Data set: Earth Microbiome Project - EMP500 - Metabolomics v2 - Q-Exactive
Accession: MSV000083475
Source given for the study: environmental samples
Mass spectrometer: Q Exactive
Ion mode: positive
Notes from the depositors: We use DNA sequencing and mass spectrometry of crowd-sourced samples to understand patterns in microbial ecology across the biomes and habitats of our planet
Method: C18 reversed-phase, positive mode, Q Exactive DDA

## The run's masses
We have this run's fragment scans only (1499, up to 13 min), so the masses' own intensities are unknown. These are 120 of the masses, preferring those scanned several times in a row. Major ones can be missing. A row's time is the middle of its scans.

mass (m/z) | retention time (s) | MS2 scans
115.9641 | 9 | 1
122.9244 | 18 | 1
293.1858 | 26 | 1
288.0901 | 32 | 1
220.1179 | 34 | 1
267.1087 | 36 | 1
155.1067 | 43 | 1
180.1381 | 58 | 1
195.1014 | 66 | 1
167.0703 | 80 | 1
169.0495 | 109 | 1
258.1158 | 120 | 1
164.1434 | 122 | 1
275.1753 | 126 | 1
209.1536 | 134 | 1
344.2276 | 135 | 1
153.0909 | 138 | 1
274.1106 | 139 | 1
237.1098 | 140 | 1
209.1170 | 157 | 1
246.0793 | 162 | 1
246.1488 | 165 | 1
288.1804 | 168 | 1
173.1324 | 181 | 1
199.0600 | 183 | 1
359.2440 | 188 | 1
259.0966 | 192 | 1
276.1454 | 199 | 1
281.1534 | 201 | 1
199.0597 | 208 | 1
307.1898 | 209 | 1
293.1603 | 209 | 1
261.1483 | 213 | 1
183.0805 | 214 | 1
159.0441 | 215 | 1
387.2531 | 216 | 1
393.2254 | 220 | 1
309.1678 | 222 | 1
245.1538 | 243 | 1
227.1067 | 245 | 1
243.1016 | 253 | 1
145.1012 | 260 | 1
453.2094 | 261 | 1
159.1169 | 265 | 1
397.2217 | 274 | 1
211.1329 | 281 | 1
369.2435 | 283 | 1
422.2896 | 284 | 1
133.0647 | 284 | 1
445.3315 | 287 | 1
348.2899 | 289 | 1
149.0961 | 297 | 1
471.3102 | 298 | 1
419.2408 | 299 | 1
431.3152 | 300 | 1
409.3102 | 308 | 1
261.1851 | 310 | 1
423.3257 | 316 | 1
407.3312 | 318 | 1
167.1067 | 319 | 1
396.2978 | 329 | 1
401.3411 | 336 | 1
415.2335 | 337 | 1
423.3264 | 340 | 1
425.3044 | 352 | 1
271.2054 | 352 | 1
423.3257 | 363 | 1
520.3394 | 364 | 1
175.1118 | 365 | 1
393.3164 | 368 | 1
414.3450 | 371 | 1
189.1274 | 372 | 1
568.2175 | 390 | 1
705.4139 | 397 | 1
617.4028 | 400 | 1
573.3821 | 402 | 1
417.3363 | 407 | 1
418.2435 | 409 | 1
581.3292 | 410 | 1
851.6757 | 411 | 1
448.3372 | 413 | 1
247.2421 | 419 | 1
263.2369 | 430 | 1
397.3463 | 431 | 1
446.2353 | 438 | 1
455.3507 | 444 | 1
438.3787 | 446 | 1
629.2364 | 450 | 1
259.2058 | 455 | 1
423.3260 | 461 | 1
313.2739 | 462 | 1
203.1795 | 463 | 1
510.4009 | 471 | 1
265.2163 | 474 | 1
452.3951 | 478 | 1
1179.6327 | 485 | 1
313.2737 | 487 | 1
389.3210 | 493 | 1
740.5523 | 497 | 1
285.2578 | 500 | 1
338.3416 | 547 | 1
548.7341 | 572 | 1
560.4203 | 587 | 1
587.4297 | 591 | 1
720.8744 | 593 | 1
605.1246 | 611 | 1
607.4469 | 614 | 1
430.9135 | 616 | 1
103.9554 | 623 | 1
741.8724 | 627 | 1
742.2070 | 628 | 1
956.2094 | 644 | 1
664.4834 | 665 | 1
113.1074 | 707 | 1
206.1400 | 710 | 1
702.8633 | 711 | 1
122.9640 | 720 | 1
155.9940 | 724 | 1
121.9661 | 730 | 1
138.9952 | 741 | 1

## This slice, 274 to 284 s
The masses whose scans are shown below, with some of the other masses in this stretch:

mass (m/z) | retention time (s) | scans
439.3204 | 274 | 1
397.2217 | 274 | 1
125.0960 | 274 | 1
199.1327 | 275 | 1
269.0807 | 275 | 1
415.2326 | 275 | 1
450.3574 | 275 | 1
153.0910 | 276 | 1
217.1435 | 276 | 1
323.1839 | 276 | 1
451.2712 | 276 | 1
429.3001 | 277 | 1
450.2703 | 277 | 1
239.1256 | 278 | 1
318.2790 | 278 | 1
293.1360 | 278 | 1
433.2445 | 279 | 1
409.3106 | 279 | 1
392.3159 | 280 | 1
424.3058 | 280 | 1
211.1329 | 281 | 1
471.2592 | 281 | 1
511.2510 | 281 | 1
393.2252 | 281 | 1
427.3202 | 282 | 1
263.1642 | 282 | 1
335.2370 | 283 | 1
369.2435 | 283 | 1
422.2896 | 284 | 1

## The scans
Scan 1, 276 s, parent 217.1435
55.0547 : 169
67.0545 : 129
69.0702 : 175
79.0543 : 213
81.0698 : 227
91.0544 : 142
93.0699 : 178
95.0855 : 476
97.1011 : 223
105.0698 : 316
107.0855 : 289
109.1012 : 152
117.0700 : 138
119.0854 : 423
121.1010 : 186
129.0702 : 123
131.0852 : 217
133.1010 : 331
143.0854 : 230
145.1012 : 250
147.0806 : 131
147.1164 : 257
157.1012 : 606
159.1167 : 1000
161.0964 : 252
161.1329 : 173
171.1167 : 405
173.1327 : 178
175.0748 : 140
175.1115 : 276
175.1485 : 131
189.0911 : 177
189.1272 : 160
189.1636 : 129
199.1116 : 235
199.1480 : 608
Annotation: C11H21O4+; most likely C11H20O4 as [M+H]+. No structure assigned.

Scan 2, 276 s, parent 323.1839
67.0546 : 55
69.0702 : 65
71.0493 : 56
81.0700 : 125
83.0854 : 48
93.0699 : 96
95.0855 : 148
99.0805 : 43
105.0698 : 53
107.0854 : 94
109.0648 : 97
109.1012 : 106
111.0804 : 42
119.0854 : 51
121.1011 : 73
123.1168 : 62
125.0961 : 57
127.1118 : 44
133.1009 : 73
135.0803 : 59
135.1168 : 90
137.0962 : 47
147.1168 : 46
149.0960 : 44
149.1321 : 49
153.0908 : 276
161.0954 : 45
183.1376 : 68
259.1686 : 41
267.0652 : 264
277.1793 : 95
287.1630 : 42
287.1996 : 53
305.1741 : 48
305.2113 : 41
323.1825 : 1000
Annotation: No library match. No confident formula. Precursor loses H2O to 305.1741, 2 H2O to 287.1630, CH2O2 to 277.1793, CH2O2 + H2O to 259.1686. Fragments with one fitting formula: 149.1321 C11H17+, 149.0960 C10H13O+, 137.0962 C9H13O+, 135.0803 C9H11O+, 127.1118 C8H15O+, 125.0961 C8H13O+, 123.1168 C9H15+, 119.0854 C9H11+, 111.0804 C7H11O+, 109.1012 C8H13+, 109.0648 C7H9O+, 107.0854 C8H11+, 105.0698 C8H9+, 99.0805 C6H11O+, 95.0855 C7H11+, 93.0699 C7H9+, 83.0854 C6H11+, 81.0700 C6H9+, 71.0493 C4H7O+, 69.0702 C5H9+, 67.0546 C5H7+.

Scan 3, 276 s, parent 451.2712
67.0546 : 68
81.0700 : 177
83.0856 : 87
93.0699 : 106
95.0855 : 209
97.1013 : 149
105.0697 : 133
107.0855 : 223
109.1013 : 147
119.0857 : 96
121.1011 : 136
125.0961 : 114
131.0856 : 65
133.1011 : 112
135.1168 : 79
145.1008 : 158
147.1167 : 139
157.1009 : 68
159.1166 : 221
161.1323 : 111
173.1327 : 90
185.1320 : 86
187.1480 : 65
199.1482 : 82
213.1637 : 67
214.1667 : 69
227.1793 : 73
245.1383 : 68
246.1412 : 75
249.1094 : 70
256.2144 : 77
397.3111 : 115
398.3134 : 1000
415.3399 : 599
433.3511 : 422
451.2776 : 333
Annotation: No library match. No confident formula. Fragments with one fitting formula: 173.1327 C13H17+, 161.1323 C12H17+, 159.1166 C12H15+, 157.1009 C12H13+, 131.0856 C10H11+, 125.0961 C8H13O+, 119.0857 C9H11+, 109.1013 C8H13+, 107.0855 C8H11+, 105.0697 C8H9+, 97.1013 C7H13+, 95.0855 C7H11+, 93.0699 C7H9+, 83.0856 C6H11+, 81.0700 C6H9+, 67.0546 C5H7+.

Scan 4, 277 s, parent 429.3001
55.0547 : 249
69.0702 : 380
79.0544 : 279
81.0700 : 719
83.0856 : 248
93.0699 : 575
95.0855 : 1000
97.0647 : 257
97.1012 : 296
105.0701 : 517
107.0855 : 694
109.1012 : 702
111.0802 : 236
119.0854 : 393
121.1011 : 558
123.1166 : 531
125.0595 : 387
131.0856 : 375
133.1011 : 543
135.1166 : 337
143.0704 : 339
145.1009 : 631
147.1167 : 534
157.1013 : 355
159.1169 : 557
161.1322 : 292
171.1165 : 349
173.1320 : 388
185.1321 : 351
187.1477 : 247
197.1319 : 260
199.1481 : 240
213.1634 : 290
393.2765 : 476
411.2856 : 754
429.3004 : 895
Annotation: Ion formula C27H41O4+; adduct and structure open. Estimated probability 1.00.
Peak formulas, by exact mass: 429.3004 precursor; 213.1634 C16H21+; 199.1481 C15H19+; 197.1319 C15H17+; 187.1477 C14H19+; 185.1321 C14H17+; 173.1320 C13H17+; 171.1165 C13H15+; 161.1322 C12H17+; 159.1169 C12H15+; 157.1013 C12H13+; 143.0704 C7H11O3+; 131.0856 C10H11+; 125.0595 C7H9O2+; 123.1166 C9H15+; 119.0854 C9H11+; 111.0802 C7H11O+; 109.1012 C8H13+; 107.0855 C8H11+; 105.0701 C8H9+; 97.1012 C7H13+; 97.0647 C6H9O+; 95.0855 C7H11+; 93.0699 C7H9+; 83.0856 C6H11+; 81.0700 C6H9+; 79.0544 C6H7+; 69.0702 C5H9+; 55.0547 C4H7+

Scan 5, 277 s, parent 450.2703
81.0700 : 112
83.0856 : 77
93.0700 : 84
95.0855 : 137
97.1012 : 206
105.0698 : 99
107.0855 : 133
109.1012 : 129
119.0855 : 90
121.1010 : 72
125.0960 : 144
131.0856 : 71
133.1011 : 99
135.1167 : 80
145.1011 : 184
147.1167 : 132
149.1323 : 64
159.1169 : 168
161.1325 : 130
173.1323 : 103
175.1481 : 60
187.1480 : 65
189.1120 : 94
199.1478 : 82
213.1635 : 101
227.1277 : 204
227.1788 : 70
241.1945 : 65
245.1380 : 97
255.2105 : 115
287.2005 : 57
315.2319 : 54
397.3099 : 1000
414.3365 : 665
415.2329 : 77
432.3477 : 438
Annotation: Ion formula C21H40NO9+; adduct and structure open. A better scan would help confirm this.

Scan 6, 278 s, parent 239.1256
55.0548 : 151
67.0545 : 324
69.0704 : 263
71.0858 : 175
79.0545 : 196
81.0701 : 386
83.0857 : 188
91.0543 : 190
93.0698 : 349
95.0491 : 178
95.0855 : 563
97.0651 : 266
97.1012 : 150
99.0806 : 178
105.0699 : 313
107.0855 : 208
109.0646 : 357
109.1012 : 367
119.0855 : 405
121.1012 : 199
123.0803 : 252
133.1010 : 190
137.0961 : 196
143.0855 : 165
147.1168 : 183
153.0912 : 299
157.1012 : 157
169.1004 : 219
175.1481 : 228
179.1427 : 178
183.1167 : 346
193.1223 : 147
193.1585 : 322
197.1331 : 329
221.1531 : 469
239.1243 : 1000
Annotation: Elutes with scan 1, and together they fit one molecule, C11H20O4, as [M+H]+ there and [M+Na]+ here. The ion is then C11H20NaO4+.
Peak formulas, by exact mass: 239.1243 precursor; 153.0912 C9H13O2+; 143.0855 C11H11+; 137.0961 C9H13O+; 123.0803 C8H11O+; 119.0855 C9H11+; 109.1012 C8H13+; 109.0646 C7H9O+; 107.0855 C8H11+; 105.0699 C8H9+; 99.0806 C6H11O+; 97.1012 C7H13+; 97.0651 C6H9O+; 95.0855 C7H11+; 95.0491 C6H7O+; 93.0698 C7H9+; 91.0543 C7H7+; 83.0857 C6H11+; 81.0701 C6H9+; 79.0545 C6H7+; 71.0858 C5H11+; 69.0704 C5H9+; 67.0545 C5H7+; 55.0548 C4H7+

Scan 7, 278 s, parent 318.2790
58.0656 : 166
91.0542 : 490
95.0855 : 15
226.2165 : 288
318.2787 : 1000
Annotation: Ion formula C21H36NO+; adduct and structure open. Estimated probability 1.00.
Peak formulas, by exact mass: 318.2787 precursor; 226.2165 C14H28NO+; 91.0542 C7H7+; 58.0656 C3H8N+

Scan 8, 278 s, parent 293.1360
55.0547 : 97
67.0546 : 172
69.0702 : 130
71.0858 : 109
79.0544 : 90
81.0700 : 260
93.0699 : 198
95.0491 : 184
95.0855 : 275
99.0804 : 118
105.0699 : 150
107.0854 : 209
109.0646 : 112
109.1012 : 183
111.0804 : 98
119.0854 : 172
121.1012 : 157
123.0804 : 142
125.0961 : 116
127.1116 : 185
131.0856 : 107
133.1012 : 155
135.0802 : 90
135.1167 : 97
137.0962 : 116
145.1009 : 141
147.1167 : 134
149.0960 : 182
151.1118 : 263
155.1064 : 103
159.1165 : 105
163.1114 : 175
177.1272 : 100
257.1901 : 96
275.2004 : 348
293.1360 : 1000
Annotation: Ion formula probably C14H22NaO5+. Estimated probability 0.56.
Peak formulas, by exact mass: 293.1360 precursor; 177.1272 C12H17O+; 163.1114 C11H15O+; 159.1165 C12H15+; 155.1064 C9H15O2+; 151.1118 C10H15O+; 149.0960 C10H13O+; 137.0962 C9H13O+; 135.0802 C9H11O+; 131.0856 C10H11+; 127.1116 C8H15O+; 125.0961 C8H13O+; 123.0804 C8H11O+; 119.0854 C9H11+; 111.0804 C7H11O+; 109.1012 C8H13+; 109.0646 C7H9O+; 107.0854 C8H11+; 105.0699 C8H9+; 99.0804 C6H11O+; 95.0855 C7H11+; 95.0491 C6H7O+; 93.0699 C7H9+; 81.0700 C6H9+; 79.0544 C6H7+; 71.0858 C5H11+; 69.0702 C5H9+; 67.0546 C5H7+; 55.0547 C4H7+

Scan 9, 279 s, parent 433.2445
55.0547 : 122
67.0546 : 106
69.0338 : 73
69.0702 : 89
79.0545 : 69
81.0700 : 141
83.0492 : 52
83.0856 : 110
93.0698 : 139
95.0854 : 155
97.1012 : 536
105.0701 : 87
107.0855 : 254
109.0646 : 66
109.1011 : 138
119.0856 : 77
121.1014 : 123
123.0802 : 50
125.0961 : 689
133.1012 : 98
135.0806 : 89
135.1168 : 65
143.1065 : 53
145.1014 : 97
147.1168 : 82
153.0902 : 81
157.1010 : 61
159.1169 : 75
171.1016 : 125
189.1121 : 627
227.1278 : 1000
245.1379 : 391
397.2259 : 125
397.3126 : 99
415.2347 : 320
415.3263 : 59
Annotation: Reads as magnesium adduct ion (MgC18H39N3O5S+). Estimated probability 0.54.

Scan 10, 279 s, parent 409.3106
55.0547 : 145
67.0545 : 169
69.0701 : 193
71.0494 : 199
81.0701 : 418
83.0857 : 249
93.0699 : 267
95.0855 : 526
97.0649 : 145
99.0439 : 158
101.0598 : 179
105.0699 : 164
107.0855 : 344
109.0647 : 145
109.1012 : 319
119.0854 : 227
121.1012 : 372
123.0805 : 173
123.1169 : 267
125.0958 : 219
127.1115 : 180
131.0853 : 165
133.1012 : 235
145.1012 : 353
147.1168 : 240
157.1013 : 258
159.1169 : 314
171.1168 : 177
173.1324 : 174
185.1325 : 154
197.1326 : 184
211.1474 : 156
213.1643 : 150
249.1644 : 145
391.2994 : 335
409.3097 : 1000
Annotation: Ion formula C28H41O2+; adduct and structure open. Estimated probability 0.99.
Peak formulas, by exact mass: 409.3097 precursor; 391.2994 C28H39O+; 249.1644 C19H21+; 213.1643 C16H21+; 211.1474 C16H19+; 197.1326 C15H17+; 185.1325 C14H17+; 173.1324 C13H17+; 171.1168 C13H15+; 159.1169 C12H15+; 157.1013 C12H13+; 131.0853 C10H11+; 127.1115 C8H15O+; 125.0958 C8H13O+; 123.1169 C9H15+; 123.0805 C8H11O+; 119.0854 C9H11+; 109.1012 C8H13+; 109.0647 C7H9O+; 107.0855 C8H11+; 105.0699 C8H9+; 101.0598 C5H9O2+; 99.0439 C5H7O2+; 97.0649 C6H9O+; 95.0855 C7H11+; 93.0699 C7H9+; 83.0857 C6H11+; 81.0701 C6H9+; 71.0494 C4H7O+; 69.0701 C5H9+; 67.0545 C5H7+; 55.0547 C4H7+

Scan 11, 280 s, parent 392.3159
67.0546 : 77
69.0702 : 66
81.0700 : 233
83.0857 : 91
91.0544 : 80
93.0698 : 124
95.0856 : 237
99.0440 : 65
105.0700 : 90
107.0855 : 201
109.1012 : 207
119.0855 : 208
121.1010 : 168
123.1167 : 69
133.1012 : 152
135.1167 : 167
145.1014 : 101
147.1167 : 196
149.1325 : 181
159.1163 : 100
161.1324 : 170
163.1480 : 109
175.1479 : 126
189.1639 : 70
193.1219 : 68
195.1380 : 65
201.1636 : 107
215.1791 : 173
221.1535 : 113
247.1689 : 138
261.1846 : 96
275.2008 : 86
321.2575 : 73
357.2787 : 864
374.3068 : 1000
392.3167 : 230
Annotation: Ion formula C24H42NO3+; adduct and structure open. Estimated probability 1.00.
Peak formulas, by exact mass: 392.3167 precursor; 357.2787 C24H37O2+; 321.2575 C24H33+; 275.2008 C18H27O2+; 261.1846 C17H25O2+; 247.1689 C16H23O2+; 221.1535 C14H21O2+; 215.1791 C16H23+; 201.1636 C15H21+; 195.1380 C12H19O2+; 193.1219 C12H17O2+; 189.1639 C14H21+; 175.1479 C13H19+; 163.1480 C12H19+; 161.1324 C12H17+; 159.1163 C12H15+; 149.1325 C11H17+; 123.1167 C9H15+; 119.0855 C9H11+; 109.1012 C8H13+; 107.0855 C8H11+; 105.0700 C8H9+; 99.0440 C5H7O2+; 95.0856 C7H11+; 93.0698 C7H9+; 91.0544 C7H7+; 83.0857 C6H11+; 81.0700 C6H9+; 69.0702 C5H9+; 67.0546 C5H7+

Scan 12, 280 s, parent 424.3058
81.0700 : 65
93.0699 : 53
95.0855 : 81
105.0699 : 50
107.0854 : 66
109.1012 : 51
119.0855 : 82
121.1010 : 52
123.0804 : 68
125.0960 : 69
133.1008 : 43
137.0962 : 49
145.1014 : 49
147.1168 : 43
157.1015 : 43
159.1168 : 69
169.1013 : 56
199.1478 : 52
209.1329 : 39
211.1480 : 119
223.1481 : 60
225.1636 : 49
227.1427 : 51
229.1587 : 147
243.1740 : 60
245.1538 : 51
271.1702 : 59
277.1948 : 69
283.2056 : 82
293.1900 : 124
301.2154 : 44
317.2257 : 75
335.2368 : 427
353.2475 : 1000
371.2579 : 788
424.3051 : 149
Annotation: C24H38O5, [M+NH4]+: 3-Dehydrocholic acid or an isomer (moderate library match). C12C(O)CC3CC(=O)CCC3(C)C1CC(O)C1(C)C(C(C)CCC(=O)O)CCC21.
Peak formulas, by exact mass: 424.3051 precursor; 371.2579 C24H35O3+; 353.2475 C24H33O2+; 335.2368 C24H31O+; 211.1480 C16H19+; 199.1478 C15H19+; 169.1013 C13H13+; 159.1168 C12H15+; 157.1015 C12H13+; 123.0804 C8H11O+; 119.0855 C9H11+; 107.0854 C8H11+; 105.0699 C8H9+; 95.0855 C7H11+; 93.0699 C7H9+; 81.0700 C6H9+

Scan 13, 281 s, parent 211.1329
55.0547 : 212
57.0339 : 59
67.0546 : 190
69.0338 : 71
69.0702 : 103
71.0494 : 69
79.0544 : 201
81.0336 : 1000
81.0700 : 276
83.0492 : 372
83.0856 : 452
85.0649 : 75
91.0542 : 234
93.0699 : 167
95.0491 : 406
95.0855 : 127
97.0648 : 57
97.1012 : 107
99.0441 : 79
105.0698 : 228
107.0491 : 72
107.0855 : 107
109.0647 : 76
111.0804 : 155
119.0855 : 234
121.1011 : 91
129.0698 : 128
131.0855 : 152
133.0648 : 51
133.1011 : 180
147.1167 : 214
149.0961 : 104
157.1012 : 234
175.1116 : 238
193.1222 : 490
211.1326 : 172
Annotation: Ion formula C12H19O3+; adduct and structure open. Estimated probability 1.00.
Peak formulas, by exact mass: 211.1326 precursor; 193.1222 C12H17O2+; 175.1116 C12H15O+; 157.1012 C12H13+; 149.0961 C10H13O+; 133.0648 C9H9O+; 131.0855 C10H11+; 129.0698 C10H9+; 119.0855 C9H11+; 111.0804 C7H11O+; 109.0647 C7H9O+; 107.0855 C8H11+; 107.0491 C7H7O+; 105.0698 C8H9+; 99.0441 C5H7O2+; 97.1012 C7H13+; 97.0648 C6H9O+; 95.0855 C7H11+; 95.0491 C6H7O+; 93.0699 C7H9+; 91.0542 C7H7+; 85.0649 C5H9O+; 83.0856 C6H11+; 83.0492 C5H7O+; 81.0700 C6H9+; 81.0336 C5H5O+; 79.0544 C6H7+; 71.0494 C4H7O+; 69.0702 C5H9+; 69.0338 C4H5O+; 67.0546 C5H7+; 57.0339 C3H5O+; 55.0547 C4H7+
Candidates for C12H18O3 [M+H]+, with the chance of each: 2-furan-octanoic acid, O=C(O)CCCCCCCc1ccco1: 0.35; something else: 0.65

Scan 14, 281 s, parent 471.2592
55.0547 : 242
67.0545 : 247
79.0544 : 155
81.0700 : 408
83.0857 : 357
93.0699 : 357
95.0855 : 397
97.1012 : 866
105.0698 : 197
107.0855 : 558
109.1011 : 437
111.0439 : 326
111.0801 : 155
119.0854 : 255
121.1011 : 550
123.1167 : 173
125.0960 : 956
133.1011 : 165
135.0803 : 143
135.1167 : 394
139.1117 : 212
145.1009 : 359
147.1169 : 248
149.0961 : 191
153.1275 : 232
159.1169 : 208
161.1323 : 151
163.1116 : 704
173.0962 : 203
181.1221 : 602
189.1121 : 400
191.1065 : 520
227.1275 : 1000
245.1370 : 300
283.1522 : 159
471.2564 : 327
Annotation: Ion formula probably C24H39O9+. Estimated probability 0.88.
Peak formulas, by exact mass: 471.2564 precursor; 227.1275 C12H19O4+; 191.1065 C12H15O2+; 189.1121 C9H17O4+; 181.1221 C11H17O2+; 173.0962 C12H13O+; 163.1116 C11H15O+; 161.1323 C12H17+; 159.1169 C12H15+; 153.1275 C10H17O+; 149.0961 C10H13O+; 139.1117 C9H15O+; 135.0803 C9H11O+; 125.0960 C8H13O+; 123.1167 C9H15+; 119.0854 C9H11+; 111.0801 C7H11O+; 111.0439 C6H7O2+; 109.1011 C8H13+; 107.0855 C8H11+; 105.0698 C8H9+; 97.1012 C7H13+; 95.0855 C7H11+; 93.0699 C7H9+; 83.0857 C6H11+; 81.0700 C6H9+; 79.0544 C6H7+; 67.0545 C5H7+; 55.0547 C4H7+

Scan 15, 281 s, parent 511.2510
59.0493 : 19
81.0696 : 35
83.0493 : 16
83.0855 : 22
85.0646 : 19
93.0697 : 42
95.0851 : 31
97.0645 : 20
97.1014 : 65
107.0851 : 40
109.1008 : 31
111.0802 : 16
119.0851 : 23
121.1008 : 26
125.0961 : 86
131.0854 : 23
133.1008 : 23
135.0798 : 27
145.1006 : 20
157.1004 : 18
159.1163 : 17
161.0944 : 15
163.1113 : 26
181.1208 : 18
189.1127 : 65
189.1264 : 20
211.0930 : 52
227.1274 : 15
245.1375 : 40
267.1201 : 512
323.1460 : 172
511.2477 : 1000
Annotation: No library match. No confident formula. Fragments with one fitting formula: 163.1113 C11H15O+, 125.0961 C8H13O+, 109.1008 C8H13+, 107.0851 C8H11+, 97.1014 C7H13+, 95.0851 C7H11+, 93.0697 C7H9+, 81.0696 C6H9+.

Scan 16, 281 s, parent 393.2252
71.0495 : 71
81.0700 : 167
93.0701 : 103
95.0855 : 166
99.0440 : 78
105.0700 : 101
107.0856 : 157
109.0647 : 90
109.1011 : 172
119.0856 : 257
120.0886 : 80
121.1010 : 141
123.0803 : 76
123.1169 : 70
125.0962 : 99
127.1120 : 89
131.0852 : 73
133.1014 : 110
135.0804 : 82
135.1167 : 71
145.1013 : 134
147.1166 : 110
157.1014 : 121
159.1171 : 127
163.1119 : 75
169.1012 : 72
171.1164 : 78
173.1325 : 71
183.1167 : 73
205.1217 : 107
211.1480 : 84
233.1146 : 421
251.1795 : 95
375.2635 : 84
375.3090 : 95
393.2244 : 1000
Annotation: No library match. Formula candidates: C20H34NaO6+ 0.29. Fragments with one fitting formula: 173.1325 C13H17+, 171.1164 C13H15+, 169.1012 C13H13+, 163.1119 C11H15O+, 159.1171 C12H15+, 157.1014 C12H13+, 135.0804 C9H11O+, 131.0852 C10H11+, 127.1120 C8H15O+, 125.0962 C8H13O+, 123.1169 C9H15+, 123.0803 C8H11O+, 119.0856 C9H11+, 109.1011 C8H13+, 109.0647 C7H9O+, 107.0856 C8H11+, 105.0700 C8H9+, 99.0440 C5H7O2+, 95.0855 C7H11+, 93.0701 C7H9+, 81.0700 C6H9+, 71.0495 C4H7O+.

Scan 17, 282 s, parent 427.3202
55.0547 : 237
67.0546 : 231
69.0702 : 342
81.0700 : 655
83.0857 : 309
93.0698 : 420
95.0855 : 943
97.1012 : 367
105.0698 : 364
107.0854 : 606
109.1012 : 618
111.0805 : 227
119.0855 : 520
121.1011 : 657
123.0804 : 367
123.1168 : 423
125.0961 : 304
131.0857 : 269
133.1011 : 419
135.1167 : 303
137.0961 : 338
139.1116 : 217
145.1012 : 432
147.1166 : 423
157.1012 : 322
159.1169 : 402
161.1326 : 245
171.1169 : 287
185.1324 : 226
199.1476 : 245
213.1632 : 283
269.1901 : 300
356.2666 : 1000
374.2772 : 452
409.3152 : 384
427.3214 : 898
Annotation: Ion formula C28H43O3+; adduct and structure open. Estimated probability 1.00.
Peak formulas, by exact mass: 427.3214 precursor; 269.1901 C19H25O+; 213.1632 C16H21+; 199.1476 C15H19+; 185.1324 C14H17+; 171.1169 C13H15+; 161.1326 C12H17+; 159.1169 C12H15+; 157.1012 C12H13+; 139.1116 C9H15O+; 137.0961 C9H13O+; 131.0857 C10H11+; 125.0961 C8H13O+; 123.1168 C9H15+; 123.0804 C8H11O+; 119.0855 C9H11+; 111.0805 C7H11O+; 109.1012 C8H13+; 107.0854 C8H11+; 105.0698 C8H9+; 97.1012 C7H13+; 95.0855 C7H11+; 93.0698 C7H9+; 83.0857 C6H11+; 81.0700 C6H9+; 69.0702 C5H9+; 67.0546 C5H7+; 55.0547 C4H7+

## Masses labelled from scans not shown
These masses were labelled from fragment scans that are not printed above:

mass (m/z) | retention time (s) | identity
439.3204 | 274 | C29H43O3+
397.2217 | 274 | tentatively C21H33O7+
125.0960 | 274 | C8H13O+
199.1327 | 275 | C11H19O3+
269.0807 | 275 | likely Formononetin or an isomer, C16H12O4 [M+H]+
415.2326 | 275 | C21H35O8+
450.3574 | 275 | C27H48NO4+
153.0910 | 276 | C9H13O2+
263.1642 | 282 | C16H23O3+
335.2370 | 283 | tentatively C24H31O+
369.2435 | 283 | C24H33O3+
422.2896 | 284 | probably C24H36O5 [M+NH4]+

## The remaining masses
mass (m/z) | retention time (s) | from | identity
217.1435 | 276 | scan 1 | probably C11H20O4 [M+H]+
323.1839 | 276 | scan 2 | unlabelled
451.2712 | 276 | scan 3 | unlabelled
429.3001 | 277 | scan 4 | C27H41O4+
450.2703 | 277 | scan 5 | probably C21H40NO9+
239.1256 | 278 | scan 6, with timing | probably [M+Na]+ of the molecule that gives 217.1435 (C11H20O4)
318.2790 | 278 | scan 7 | C21H36NO+
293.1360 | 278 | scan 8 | tentatively C14H22NaO5+
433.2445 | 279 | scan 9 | probably a magnesium adduct ion
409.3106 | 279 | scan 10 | C28H41O2+
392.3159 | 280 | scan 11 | C24H42NO3+
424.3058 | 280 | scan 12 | tentatively 3-Dehydrocholic acid or an isomer, C24H38O5 [M+NH4]+
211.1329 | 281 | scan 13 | C12H19O3+
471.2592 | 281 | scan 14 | tentatively C24H39O9+
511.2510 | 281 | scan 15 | unlabelled
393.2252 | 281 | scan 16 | unlabelled
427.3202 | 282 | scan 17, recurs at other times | C28H43O3+ (perhaps background, or a peak's tail)

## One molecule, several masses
- At 276 s, 2 masses probably come from one molecule, C11H20O4: 217.1435 [M+H]+ and 239.1256 [M+Na]+.